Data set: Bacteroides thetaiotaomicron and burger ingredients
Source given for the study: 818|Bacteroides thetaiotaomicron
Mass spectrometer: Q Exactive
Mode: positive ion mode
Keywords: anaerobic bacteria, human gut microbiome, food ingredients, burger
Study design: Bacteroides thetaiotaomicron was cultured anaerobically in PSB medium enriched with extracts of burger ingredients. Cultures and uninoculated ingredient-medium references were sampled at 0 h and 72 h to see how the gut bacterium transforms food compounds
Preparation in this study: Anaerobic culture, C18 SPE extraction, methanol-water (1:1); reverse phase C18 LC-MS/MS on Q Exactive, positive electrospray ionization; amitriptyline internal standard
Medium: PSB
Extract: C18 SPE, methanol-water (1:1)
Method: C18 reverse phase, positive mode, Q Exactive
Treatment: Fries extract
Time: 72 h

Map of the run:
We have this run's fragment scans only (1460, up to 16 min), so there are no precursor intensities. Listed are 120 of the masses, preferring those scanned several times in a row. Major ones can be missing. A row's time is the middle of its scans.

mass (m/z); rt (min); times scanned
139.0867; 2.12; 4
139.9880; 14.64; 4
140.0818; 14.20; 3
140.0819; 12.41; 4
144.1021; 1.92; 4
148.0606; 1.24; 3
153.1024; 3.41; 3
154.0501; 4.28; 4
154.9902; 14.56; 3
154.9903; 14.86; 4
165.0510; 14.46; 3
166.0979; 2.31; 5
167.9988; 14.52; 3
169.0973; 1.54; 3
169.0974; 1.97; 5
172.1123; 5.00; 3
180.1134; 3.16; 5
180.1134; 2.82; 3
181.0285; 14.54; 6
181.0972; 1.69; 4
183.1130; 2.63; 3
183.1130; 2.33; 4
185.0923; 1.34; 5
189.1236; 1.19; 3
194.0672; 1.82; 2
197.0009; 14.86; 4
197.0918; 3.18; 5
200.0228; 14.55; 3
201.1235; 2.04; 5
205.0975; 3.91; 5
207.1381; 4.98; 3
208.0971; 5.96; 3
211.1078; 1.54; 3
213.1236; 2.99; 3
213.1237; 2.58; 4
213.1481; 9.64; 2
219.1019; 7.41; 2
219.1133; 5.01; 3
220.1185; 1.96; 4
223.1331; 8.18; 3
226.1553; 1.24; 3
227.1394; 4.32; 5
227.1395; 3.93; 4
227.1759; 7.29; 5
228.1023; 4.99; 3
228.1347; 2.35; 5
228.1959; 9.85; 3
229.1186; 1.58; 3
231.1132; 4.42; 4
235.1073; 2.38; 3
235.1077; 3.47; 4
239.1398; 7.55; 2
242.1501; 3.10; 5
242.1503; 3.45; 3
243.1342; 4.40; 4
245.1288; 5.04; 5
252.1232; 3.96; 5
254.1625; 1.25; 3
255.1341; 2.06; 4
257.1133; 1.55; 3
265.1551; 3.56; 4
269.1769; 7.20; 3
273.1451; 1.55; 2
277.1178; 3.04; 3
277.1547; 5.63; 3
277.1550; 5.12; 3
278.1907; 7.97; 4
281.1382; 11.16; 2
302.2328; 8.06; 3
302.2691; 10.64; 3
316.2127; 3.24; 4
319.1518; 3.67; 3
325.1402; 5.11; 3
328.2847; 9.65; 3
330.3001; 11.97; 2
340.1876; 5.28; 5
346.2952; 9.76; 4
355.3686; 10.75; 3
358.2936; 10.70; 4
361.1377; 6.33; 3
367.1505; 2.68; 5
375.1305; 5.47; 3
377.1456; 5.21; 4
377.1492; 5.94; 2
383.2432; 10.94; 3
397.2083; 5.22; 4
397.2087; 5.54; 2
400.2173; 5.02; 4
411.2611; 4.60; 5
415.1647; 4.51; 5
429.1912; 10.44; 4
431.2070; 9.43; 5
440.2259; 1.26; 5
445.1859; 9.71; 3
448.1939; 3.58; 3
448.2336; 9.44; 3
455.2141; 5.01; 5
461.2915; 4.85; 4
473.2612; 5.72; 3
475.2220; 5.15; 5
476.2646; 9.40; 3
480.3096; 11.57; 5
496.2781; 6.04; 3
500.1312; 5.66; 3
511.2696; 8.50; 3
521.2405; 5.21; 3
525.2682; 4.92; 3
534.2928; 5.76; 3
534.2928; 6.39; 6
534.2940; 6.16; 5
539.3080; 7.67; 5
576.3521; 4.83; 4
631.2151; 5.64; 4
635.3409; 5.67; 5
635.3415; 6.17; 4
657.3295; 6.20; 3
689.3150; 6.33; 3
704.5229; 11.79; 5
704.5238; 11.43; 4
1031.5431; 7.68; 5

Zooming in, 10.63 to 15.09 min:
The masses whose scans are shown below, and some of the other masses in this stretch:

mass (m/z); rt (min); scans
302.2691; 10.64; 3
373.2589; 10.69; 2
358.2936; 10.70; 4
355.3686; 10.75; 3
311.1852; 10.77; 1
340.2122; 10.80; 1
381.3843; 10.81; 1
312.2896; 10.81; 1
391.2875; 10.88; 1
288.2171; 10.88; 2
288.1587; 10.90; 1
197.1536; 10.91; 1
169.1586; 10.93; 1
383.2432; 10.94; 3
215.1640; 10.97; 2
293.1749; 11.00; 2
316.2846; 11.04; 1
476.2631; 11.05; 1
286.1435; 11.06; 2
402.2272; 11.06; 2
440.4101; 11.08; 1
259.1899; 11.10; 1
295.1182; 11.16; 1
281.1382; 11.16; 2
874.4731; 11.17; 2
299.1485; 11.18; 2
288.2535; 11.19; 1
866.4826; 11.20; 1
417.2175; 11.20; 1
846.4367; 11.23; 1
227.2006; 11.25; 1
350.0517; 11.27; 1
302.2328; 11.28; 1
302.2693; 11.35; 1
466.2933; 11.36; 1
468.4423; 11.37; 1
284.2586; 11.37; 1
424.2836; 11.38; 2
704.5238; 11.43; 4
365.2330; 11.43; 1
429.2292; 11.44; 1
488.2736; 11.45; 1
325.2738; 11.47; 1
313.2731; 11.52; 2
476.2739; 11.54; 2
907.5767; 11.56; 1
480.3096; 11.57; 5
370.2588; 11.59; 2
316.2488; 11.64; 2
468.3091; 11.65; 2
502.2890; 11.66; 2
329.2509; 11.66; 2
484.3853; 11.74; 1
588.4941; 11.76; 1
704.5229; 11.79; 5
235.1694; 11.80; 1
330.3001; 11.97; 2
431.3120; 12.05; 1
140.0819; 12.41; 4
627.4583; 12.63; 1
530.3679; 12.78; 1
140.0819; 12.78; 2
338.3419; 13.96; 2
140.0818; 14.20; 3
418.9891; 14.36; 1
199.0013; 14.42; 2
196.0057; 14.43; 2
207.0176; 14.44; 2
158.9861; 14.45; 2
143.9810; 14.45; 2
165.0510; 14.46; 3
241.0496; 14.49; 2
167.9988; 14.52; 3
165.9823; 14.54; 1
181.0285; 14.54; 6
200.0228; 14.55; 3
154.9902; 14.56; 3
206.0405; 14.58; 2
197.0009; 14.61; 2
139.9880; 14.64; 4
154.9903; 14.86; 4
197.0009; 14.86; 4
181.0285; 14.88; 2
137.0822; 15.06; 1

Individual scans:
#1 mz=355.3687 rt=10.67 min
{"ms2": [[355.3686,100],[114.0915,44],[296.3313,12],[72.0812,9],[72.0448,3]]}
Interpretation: C22H46N2O, [M+H]+, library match (level 2). SMILES CCCCCCCCCCCCCCCCNCCCCNC(C)=O Chain, branch and double-bond positions are not determined.
Assigned peaks:
  355.3686 C22H47N2O+ (precursor)
  296.3313 C20H42N+
  114.0915 C6H12NO+
  72.0812 C4H10N+
  72.0448 C3H6NO+

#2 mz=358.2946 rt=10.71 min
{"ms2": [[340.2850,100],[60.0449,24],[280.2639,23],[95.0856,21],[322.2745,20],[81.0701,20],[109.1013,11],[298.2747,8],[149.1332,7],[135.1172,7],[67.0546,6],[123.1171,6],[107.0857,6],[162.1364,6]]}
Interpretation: Composition C20H40NO4+; not identified further. Estimated probability 0.99.
Assigned peaks:
  340.2850 C20H38NO3+
  322.2745 C20H36NO2+
  298.2747 C18H36NO2+
  280.2639 C18H34NO+
  149.1332 C11H17+
  135.1172 C10H15+
  123.1171 C9H15+
  109.1013 C8H13+
  107.0857 C8H11+
  95.0856 C7H11+
  81.0701 C6H9+
  67.0546 C5H7+
  60.0449 C2H6NO+

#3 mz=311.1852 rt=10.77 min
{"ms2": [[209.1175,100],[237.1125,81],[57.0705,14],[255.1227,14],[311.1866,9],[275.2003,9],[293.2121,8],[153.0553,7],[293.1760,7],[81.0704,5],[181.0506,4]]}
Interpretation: Composition C17H27O5+; not identified further. Estimated probability 0.99.
Assigned peaks:
  311.1866 C17H27O5+ (precursor)
  293.1760 C17H25O4+
  255.1227 C13H19O5+
  237.1125 C13H17O4+
  209.1175 C12H17O3+
  181.0506 C9H9O4+
  153.0553 C8H9O3+
  81.0704 C6H9+
  57.0705 C4H9+

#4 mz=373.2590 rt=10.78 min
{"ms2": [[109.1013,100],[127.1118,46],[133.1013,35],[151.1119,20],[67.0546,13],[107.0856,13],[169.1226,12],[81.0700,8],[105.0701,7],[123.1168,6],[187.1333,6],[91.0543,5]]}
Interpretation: Composition C20H37O6+; not identified further. Estimated probability 1.00.
Chance of each structure:
  verbalactone, CCCCCC1CC(O)CC(=O)OC(CCCCC)CC(O)CC(=O)O1 as [M+H]+ 9%
  4-Hydroxy-10-methyl-2-oxecanone, CC1CCCCCC(O)CC(=O)O1 as [2M+H]+ 4%
  4-hydroxy-6-(3-methylbutyl)oxan-2-one, CC(C)CCC1CC(O)CC(=O)O1 as [2M+H]+ 4%
  4-hydroxy-6-pentyloxan-2-one, CCCCCC1CC(O)CC(=O)O1 as [2M+H]+ 3%
  not listed 80%
Assigned peaks:
  187.1333 C10H19O3+
  169.1226 C10H17O2+
  151.1119 C10H15O+
  133.1013 C10H13+
  127.1118 C8H15O+
  123.1168 C9H15+
  109.1013 C8H13+
  107.0856 C8H11+
  105.0701 C8H9+
  91.0543 C7H7+
  81.0700 C6H9+
  67.0546 C5H7+

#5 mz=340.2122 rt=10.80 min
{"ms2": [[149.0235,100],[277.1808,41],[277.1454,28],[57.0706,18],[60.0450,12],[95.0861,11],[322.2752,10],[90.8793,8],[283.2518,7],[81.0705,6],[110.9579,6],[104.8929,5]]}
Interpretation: Likely formula C18H26O5 ([M+NH4]+, ion C18H30NO5+). Estimated probability 0.90. Likely class: Benzene and substituted derivatives.
Assigned peaks:
  277.1808 C17H25O3+
  149.0235 C8H5O3+
  95.0861 C7H11+
  81.0705 C6H9+
  57.0706 C4H9+

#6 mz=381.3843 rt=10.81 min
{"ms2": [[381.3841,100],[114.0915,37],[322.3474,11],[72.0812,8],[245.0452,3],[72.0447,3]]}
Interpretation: Likely formula C24H48N2O ([M+H]+, ion C24H49N2O+). Estimated probability 0.99. Likely class: Carboximidic acids and derivatives.
Chance of each structure for C24H48N2O [M+H]+:
  CCCCCCCCC=CCCCCCCCCNCCCCNC(C)=O (in silico) 16%
  not listed 84%
Assigned peaks:
  381.3841 C24H49N2O+ (precursor)
  322.3474 C22H44N+
  114.0915 C6H12NO+
  72.0812 C4H10N+
  72.0447 C3H6NO+

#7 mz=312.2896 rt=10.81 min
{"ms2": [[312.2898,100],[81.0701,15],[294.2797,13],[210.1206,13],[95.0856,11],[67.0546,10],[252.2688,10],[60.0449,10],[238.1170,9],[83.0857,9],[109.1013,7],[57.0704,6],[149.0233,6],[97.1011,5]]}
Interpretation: Composition C19H38NO2+; not identified further. Estimated probability 0.99.
Assigned peaks:
  312.2898 C19H38NO2+ (precursor)
  294.2797 C19H36NO+
  252.2688 C17H34N+
  109.1013 C8H13+
  97.1011 C7H13+
  95.0856 C7H11+
  83.0857 C6H11+
  81.0701 C6H9+
  67.0546 C5H7+
  60.0449 C2H6NO+
  57.0704 C4H9+

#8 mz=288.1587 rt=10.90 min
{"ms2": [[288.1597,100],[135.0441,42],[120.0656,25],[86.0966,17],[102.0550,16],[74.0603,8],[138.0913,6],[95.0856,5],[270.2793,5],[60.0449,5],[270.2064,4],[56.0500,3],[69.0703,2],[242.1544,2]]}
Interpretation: Likely formula C17H21NO3 ([M+H]+, ion C17H22NO3+). Estimated probability 0.75.
Chance of each structure for C17H21NO3 [M+H]+:
  Piperanine, O=C(C=CCCc1ccc2c(c1)OCO2)N1CCCCC1 18%
  not listed 82%
Assigned peaks:
  288.1597 C17H22NO3+ (precursor)
  242.1544 C16H20NO+
  138.0913 C8H12NO+
  135.0441 C8H7O2+
  120.0656 C4H10NO3+
  102.0550 C4H8NO2+
  95.0856 C7H11+
  86.0966 C5H12N+
  74.0603 C3H8NO+
  69.0703 C5H9+
  60.0449 C2H6NO+
  56.0500 C3H6N+

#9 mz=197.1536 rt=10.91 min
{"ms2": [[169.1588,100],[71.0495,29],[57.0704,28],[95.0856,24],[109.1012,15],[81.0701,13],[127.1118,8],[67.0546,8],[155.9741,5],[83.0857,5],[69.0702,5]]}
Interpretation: Composition C12H21O2+; not identified further. Estimated probability 1.00.
Assigned peaks:
  169.1588 C11H21O+
  127.1118 C8H15O+
  109.1012 C8H13+
  95.0856 C7H11+
  83.0857 C6H11+
  81.0701 C6H9+
  71.0495 C4H7O+
  69.0702 C5H9+
  67.0546 C5H7+
  57.0704 C4H9+

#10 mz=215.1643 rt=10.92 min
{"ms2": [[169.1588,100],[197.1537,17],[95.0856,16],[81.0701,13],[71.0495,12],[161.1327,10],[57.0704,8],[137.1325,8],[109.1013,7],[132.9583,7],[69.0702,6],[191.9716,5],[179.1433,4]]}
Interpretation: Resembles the [M+H-H2O]+ spectrum of Sebacic acid (O=C(O)CCCCCCCCC(=O)O, m/z 185.1172); the precursor differs by +C2H6. Ion formula C12H23O3+. The scaffold is a hypothesis.
Assigned peaks:
  197.1537 C12H21O2+
  179.1433 C12H19O+
  169.1588 C11H21O+
  161.1327 C12H17+
  137.1325 C10H17+
  109.1013 C8H13+
  95.0856 C7H11+
  81.0701 C6H9+
  69.0702 C5H9+

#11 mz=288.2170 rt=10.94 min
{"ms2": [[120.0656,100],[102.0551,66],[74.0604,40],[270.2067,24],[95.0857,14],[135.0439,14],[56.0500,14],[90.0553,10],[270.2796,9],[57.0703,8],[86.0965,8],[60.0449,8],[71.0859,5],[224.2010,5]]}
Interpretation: Composition C15H30NO4+; not identified further. Estimated probability 1.00. Likely class: Carboxylic acids and derivatives.
Assigned peaks:
  270.2067 C15H28NO3+
  224.2010 C14H26NO+
  135.0439 C8H7O2+
  120.0656 C4H10NO3+
  102.0551 C4H8NO2+
  95.0857 C7H11+
  90.0553 C3H8NO2+
  86.0965 C5H12N+
  74.0604 C3H8NO+
  71.0859 C5H11+
  60.0449 C2H6NO+
  57.0703 C4H9+
  56.0500 C3H6N+

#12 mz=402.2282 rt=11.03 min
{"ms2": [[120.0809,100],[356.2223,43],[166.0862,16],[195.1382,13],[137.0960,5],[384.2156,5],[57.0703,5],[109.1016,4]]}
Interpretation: Likely formula C23H31NO5 ([M+H]+, ion C23H32NO5+). Estimated probability 0.86. Likely class: Carboxylic acids and derivatives.
Assigned peaks:
  356.2223 C22H30NO3+
  195.1382 C12H19O2+
  166.0862 C9H12NO2+
  137.0960 C9H13O+
  120.0809 C8H10N+
  109.1016 C8H13+
  57.0703 C4H9+

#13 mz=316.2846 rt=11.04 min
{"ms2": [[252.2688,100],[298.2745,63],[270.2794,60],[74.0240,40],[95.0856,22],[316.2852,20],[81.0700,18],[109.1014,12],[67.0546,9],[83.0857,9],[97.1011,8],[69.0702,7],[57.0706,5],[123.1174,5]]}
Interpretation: Likely formula C18H37NO3 ([M+H]+, ion C18H38NO3+). Estimated probability 0.97.
Assigned peaks:
  316.2852 C18H38NO3+ (precursor)
  298.2745 C18H36NO2+
  270.2794 C17H36NO+
  252.2688 C17H34N+
  123.1174 C9H15+
  109.1014 C8H13+
  97.1011 C7H13+
  95.0856 C7H11+
  83.0857 C6H11+
  81.0700 C6H9+
  74.0240 C2H4NO2+
  69.0702 C5H9+
  67.0546 C5H7+
  57.0706 C4H9+

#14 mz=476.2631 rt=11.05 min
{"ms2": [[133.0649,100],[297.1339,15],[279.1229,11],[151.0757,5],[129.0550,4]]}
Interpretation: Ion formula probably C26H38NO7+. This scan alone may not settle the call. Estimated probability 0.53.
Assigned peaks:
  297.1339 C15H21O6+
  279.1229 C15H19O5+
  151.0757 C9H11O2+
  133.0649 C9H9O+
  129.0550 C6H9O3+

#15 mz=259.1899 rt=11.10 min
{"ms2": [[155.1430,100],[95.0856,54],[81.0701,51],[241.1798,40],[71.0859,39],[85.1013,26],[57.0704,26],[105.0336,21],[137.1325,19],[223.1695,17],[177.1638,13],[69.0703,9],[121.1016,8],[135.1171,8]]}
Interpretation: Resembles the [M+H]+ spectrum of FA 12:1;O (m/z 215.1642); the precursor differs by +C2H4O. So [M+H]+ of C14H26O4. The formula is firmer than the structure.
Assigned peaks:
  241.1798 C14H25O3+
  223.1695 C14H23O2+
  155.1430 C10H19O+
  137.1325 C10H17+
  135.1171 C10H15+
  121.1016 C9H13+
  95.0856 C7H11+
  81.0701 C6H9+
  69.0703 C5H9+
  57.0704 C4H9+

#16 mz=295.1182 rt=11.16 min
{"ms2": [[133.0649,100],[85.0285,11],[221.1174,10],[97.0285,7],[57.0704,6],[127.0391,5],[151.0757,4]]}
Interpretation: Composition C15H19O6+; not identified further. Estimated probability 0.99.
Assigned peaks:
  221.1174 C13H17O3+
  151.0757 C9H11O2+
  133.0649 C9H9O+
  127.0391 C6H7O3+
  97.0285 C5H5O2+
  85.0285 C4H5O2+
  57.0704 C4H9+

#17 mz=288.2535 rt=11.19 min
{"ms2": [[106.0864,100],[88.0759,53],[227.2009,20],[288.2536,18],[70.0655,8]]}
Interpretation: Lauryl diethanolamide, C16H33NO3, [M+H]+, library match (level 2). SMILES CCCCCCCCCCCC(=O)N(CCO)CCO Branching and double-bond position are not determined by this spectrum. Compound class: Fatty Acyls.
Assigned peaks:
  288.2536 C16H34NO3+ (precursor)
  227.2009 C14H27O2+
  106.0864 C4H12NO2+
  88.0759 C4H10NO+
  70.0655 C4H8N+

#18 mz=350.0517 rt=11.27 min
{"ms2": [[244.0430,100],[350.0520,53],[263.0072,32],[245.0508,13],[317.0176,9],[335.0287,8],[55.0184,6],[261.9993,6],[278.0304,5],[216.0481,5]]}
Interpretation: Ion formula probably C16H16NO4S2+. Estimated probability 0.88.
Assigned peaks:
  350.0520 C16H16NO4S2+ (precursor)
  278.0304 C13H12NO2S2+
  263.0072 C12H9NO2S2+•
  261.9993 C12H8NO2S2+
  245.0508 C13H11NO2S+•
  244.0430 C13H10NO2S+
  216.0481 C12H10NOS+
  55.0184 C3H3O+

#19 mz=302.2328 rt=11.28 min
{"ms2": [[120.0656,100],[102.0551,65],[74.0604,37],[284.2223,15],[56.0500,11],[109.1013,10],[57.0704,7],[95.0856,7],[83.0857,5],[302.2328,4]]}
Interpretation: Likely formula C16H31NO4 ([M+H]+, ion C16H32NO4+). Estimated probability 0.99. Likely class: Carboxylic acids and derivatives.
Chance of each structure for C16H31NO4 [M+H]+:
  Thr-C12:0, CCCCCCCCCCCC(=O)NC(C(=O)O)C(C)O 21%
  not listed 79%
Assigned peaks:
  302.2328 C16H32NO4+ (precursor)
  284.2223 C16H30NO3+
  120.0656 C4H10NO3+
  109.1013 C8H13+
  102.0551 C4H8NO2+
  95.0856 C7H11+
  83.0857 C6H11+
  74.0604 C3H8NO+
  57.0704 C4H9+
  56.0500 C3H6N+

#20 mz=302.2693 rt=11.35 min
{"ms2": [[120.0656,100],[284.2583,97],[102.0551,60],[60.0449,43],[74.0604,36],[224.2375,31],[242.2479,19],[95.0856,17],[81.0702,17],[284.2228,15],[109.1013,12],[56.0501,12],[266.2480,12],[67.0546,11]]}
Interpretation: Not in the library, but it fragments like tridecanoylhomoserine (CCCCCCCCCCCCC(=O)NC(CCO)C(=O)O) offset by -13.9793 = +H2 -O. Likely C17H35NO3, observed as [M+H]+. Likely change: a carbonyl reduced to CH2. The formula is firmer than the structure.
Assigned peaks:
  284.2583 C17H34NO2+
  266.2480 C17H32NO+
  120.0656 C4H10NO3+
  109.1013 C8H13+
  102.0551 C4H8NO2+
  95.0856 C7H11+
  81.0702 C6H9+
  74.0604 C3H8NO+
  67.0546 C5H7+
  60.0449 C2H6NO+
  56.0501 C3H6N+

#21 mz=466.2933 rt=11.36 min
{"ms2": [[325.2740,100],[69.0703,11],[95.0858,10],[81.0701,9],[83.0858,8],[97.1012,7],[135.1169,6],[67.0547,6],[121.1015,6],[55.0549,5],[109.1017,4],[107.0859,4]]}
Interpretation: Level 3: LPE 17:1 | C22H44NO7P | [M+H]+. Double-bond position and branching are not determined.
Assigned peaks:
  325.2740 C20H37O3+
  135.1169 C10H15+
  121.1015 C9H13+
  109.1017 C8H13+
  107.0859 C8H11+
  97.1012 C7H13+
  95.0858 C7H11+
  83.0858 C6H11+
  81.0701 C6H9+
  69.0703 C5H9+
  67.0547 C5H7+
  55.0549 C4H7+

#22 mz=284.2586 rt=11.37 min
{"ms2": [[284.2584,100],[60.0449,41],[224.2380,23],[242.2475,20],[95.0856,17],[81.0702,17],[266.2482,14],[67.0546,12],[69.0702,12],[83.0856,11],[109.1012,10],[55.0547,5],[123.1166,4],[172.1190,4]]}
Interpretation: Comes out with scan 20, and the two masses fit one molecule, C17H35NO3, as [M+H]+ there and [M+H-H2O]+ here. That would make the ion C17H34NO2+.
Assigned peaks:
  284.2584 C17H34NO2+ (precursor)
  266.2482 C17H32NO+
  242.2475 C15H32NO+
  224.2380 C15H30N+
  123.1166 C9H15+
  109.1012 C8H13+
  95.0856 C7H11+
  83.0856 C6H11+
  81.0702 C6H9+
  69.0702 C5H9+
  67.0546 C5H7+
  60.0449 C2H6NO+
  55.0547 C4H7+

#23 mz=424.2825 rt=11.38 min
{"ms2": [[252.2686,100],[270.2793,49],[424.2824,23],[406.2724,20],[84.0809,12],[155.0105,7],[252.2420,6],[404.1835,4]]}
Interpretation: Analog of LPE O-16:1; mass difference -14.0157, -CH2. Formula C20H42NO6P, [M+H]+. Most simply one CH2 fewer (demethylated form or lower homolog), position undetermined.
Assigned peaks:
  424.2824 C20H43NO6P+ (precursor)
  406.2724 C20H41NO5P+
  270.2793 C17H36NO+
  252.2686 C17H34N+
  155.0105 C3H8O5P+
  84.0809 C5H10N+

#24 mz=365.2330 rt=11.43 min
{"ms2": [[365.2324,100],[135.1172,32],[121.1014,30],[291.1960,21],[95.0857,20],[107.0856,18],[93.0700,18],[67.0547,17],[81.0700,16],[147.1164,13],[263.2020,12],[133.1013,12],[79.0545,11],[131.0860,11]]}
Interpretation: Composition C21H33O5+; not identified further. Estimated probability 0.97.
Assigned peaks:
  365.2324 C21H33O5+ (precursor)
  291.1960 C18H27O3+
  147.1164 C11H15+
  135.1172 C10H15+
  133.1013 C10H13+
  131.0860 C10H11+
  121.1014 C9H13+
  107.0856 C8H11+
  95.0857 C7H11+
  93.0700 C7H9+
  81.0700 C6H9+
  79.0545 C6H7+
  67.0547 C5H7+

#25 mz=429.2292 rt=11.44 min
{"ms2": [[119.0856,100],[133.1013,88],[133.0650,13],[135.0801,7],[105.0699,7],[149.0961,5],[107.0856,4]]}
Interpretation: C23H30FN4O3+ fits the precursor's mass; [M+NH4]+ of C23H26FN3O3. Structure not assigned.
Assigned peaks:
  149.0961 C10H13O+
  135.0801 C9H11O+
  133.1013 C10H13+
  133.0650 C9H9O+
  119.0856 C9H11+
  107.0856 C8H11+
  105.0699 C8H9+

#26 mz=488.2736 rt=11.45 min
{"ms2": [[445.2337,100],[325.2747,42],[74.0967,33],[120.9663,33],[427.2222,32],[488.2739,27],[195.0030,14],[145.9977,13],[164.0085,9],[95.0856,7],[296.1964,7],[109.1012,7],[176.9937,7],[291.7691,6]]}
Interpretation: Likely formula C22H44NO7P ([M+Na]+, ion C22H44NNaO7P+). Estimated probability 0.96. Likely class: Glycerophospholipids.
Assigned peaks:
  488.2739 C22H44NNaO7P+ (precursor)
  445.2337 C20H39NaO7P+
  427.2222 C20H37NaO6P+
  325.2747 C20H37O3+
  195.0030 C3H9NaO6P+
  164.0085 C2H8NNaO4P+
  145.9977 C2H6NNaO3P+
  109.1012 C8H13+
  95.0856 C7H11+
  74.0967 C4H12N+

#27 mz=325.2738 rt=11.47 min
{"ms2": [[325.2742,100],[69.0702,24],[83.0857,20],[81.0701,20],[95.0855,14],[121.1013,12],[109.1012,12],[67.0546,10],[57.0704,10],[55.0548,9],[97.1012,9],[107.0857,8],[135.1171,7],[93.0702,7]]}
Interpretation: Composition C20H37O3+; not identified further. Estimated probability 1.00. Likely class: Glycerolipids.
Assigned peaks:
  325.2742 C20H37O3+ (precursor)
  135.1171 C10H15+
  121.1013 C9H13+
  109.1012 C8H13+
  107.0857 C8H11+
  97.1012 C7H13+
  95.0855 C7H11+
  93.0702 C7H9+
  83.0857 C6H11+
  81.0701 C6H9+
  69.0702 C5H9+
  67.0546 C5H7+
  57.0704 C4H9+
  55.0548 C4H7+

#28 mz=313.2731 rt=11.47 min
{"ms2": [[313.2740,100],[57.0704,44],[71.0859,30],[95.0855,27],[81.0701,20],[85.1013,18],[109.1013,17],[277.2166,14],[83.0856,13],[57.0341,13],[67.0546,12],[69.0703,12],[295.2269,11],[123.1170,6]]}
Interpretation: Composition C19H37O3+; not identified further. Estimated probability 1.00. Likely class: Glycerolipids.
Assigned peaks:
  313.2740 C19H37O3+ (precursor)
  123.1170 C9H15+
  109.1013 C8H13+
  95.0855 C7H11+
  85.1013 C6H13+
  83.0856 C6H11+
  81.0701 C6H9+
  71.0859 C5H11+
  69.0703 C5H9+
  67.0546 C5H7+
  57.0704 C4H9+
  57.0341 C3H5O+

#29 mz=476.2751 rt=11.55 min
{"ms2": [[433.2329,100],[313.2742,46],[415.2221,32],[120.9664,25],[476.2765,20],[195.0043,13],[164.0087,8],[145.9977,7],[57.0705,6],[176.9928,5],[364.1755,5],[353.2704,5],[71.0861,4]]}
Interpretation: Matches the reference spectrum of LPE 16:0: C21H44NO7P, ion [M+Na]+. The spectrum gives chain length, not branching or attachment site. Class: lysophosphatidylethanolamine.
Assigned peaks:
  476.2765 C21H44NNaO7P+ (precursor)
  433.2329 C19H39NaO7P+
  415.2221 C19H37NaO6P+
  313.2742 C19H37O3+
  176.9928 C3H7NaO5P+
  164.0087 C2H8NNaO4P+
  145.9977 C2H6NNaO3P+
  71.0861 C5H11+
  57.0705 C4H9+

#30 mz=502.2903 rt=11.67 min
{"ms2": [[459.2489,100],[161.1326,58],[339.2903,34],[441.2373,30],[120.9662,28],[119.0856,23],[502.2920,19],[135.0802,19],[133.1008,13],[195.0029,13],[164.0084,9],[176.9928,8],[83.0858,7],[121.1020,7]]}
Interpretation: Likely formula C23H46NO7P ([M+Na]+, ion C23H46NNaO7P+). Estimated probability 0.98. Likely class: Glycerophospholipids.
Assigned peaks:
  502.2920 C23H46NNaO7P+ (precursor)
  459.2489 C21H41NaO7P+
  441.2373 C21H39NaO6P+
  339.2903 C21H39O3+
  195.0029 C3H9NaO6P+
  176.9928 C3H7NaO5P+
  164.0084 C2H8NNaO4P+
  161.1326 C12H17+
  135.0802 C9H11O+
  133.1008 C10H13+
  121.1020 C9H13+
  119.0856 C9H11+
  83.0858 C6H11+

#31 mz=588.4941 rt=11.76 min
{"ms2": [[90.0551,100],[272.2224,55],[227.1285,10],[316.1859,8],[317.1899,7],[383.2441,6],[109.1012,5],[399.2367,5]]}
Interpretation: By mass alone: 109.1012 C8H13+, 90.0551 C3H8NO2+. Tentative formulas, best first: C32H66N3O6+ 0.08. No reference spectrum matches.

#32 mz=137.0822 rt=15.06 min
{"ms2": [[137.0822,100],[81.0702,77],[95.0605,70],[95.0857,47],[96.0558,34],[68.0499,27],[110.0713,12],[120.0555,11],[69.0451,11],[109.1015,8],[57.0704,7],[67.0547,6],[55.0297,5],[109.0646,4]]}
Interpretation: Composition C6H9N4+; not identified further. Estimated probability 1.00.
Assigned peaks:
  137.0822 C6H9N4+ (precursor)
  120.0555 C6H6N3+
  110.0713 C5H8N3+
  96.0558 C4H6N3+
  95.0605 C5H7N2+
  69.0451 C3H5N2+
  68.0499 C4H6N+
  55.0297 C2H3N2+

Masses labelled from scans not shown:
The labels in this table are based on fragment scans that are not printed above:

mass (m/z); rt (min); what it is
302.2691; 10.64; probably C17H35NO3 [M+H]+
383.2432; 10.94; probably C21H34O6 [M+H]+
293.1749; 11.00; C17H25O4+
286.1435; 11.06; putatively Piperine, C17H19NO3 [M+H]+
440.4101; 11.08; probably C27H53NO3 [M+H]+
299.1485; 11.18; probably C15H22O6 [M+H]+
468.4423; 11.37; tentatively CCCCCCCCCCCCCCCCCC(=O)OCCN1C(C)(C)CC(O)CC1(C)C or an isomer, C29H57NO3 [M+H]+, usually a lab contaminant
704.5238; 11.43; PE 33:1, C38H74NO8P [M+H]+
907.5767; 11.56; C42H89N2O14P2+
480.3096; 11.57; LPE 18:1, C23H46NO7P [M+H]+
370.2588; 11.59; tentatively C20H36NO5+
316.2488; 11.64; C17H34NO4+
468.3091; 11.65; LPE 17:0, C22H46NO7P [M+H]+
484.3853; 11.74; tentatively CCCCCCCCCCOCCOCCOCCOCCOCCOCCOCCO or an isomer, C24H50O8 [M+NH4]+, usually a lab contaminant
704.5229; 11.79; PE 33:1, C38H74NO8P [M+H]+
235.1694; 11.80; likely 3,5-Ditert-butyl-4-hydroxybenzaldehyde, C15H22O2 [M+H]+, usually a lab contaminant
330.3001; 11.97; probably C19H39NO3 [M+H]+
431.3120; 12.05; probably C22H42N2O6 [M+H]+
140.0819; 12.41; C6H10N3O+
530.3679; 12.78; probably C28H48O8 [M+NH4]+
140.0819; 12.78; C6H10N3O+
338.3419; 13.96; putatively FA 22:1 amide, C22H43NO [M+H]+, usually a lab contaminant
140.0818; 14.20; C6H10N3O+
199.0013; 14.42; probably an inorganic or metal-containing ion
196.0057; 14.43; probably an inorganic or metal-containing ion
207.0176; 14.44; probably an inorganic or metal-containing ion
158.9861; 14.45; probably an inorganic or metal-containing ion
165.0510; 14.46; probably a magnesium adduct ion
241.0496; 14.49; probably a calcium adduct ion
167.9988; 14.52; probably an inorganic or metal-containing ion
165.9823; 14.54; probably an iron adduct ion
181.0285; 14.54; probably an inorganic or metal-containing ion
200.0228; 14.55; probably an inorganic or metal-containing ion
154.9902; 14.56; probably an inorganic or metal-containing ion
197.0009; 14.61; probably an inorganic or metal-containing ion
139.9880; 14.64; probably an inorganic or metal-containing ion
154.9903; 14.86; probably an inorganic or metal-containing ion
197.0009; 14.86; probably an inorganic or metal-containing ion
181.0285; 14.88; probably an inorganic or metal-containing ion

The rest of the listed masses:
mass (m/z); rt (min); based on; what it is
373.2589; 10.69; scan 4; C20H37O6+
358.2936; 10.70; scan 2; C20H40NO4+
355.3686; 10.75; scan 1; putatively CCCCCCCCCCCCCCCCNCCCCNC(C)=O or an isomer, C22H46N2O [M+H]+, usually a lab contaminant
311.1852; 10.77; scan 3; C17H27O5+
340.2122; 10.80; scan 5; probably C18H26O5 [M+NH4]+
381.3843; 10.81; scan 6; probably C24H48N2O [M+H]+
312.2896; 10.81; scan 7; C19H38NO2+
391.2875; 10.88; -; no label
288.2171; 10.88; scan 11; C15H30NO4+
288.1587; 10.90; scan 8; probably C17H21NO3 [M+H]+
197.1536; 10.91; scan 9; C12H21O2+
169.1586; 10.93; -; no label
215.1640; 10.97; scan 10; C12H23O3+
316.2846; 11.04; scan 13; probably C18H37NO3 [M+H]+
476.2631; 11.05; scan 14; tentatively C26H38NO7+
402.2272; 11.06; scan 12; probably C23H31NO5 [M+H]+
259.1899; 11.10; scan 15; probably C14H26O4 [M+H]+
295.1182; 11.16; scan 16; C15H19O6+
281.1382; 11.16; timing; probably [M+H-H2O]+ of the molecule that gives 299.1485 (C15H22O6)
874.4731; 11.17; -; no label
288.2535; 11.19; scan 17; putatively Lauryl diethanolamide or an isomer, C16H33NO3 [M+H]+, usually a lab contaminant
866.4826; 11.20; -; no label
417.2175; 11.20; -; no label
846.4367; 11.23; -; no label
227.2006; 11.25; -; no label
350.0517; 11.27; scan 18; tentatively C16H16NO4S2+
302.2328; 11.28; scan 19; probably C16H31NO4 [M+H]+
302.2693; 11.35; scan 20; probably C17H35NO3 [M+H]+
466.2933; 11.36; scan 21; LPE 17:1, C22H44NO7P [M+H]+
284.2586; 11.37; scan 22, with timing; probably [M+H-H2O]+ of the molecule that gives 302.2693 (C17H35NO3)
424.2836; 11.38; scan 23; probably C20H42NO6P [M+H]+
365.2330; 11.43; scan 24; C21H33O5+
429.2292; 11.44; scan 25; probably C23H26FN3O3 [M+NH4]+
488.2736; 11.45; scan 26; probably C22H44NO7P [M+Na]+
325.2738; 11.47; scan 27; C20H37O3+
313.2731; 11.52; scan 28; C19H37O3+
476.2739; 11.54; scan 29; putatively LPE 16:0, C21H44NO7P [M+Na]+
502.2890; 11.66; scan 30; probably C23H46NO7P [M+Na]+
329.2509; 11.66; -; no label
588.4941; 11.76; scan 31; no label
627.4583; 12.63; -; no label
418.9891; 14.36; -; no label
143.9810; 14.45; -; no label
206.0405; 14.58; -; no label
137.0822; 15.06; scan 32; C6H9N4+

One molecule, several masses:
- At 11.18 min, 2 masses probably come from one molecule, C15H22O6: 299.1485 [M+H]+ and 281.1382 [M+H-H2O]+.
- At 11.35 min, 2 masses probably come from one molecule, C17H35NO3: 302.2693 [M+H]+ and 284.2586 [M+H-H2O]+.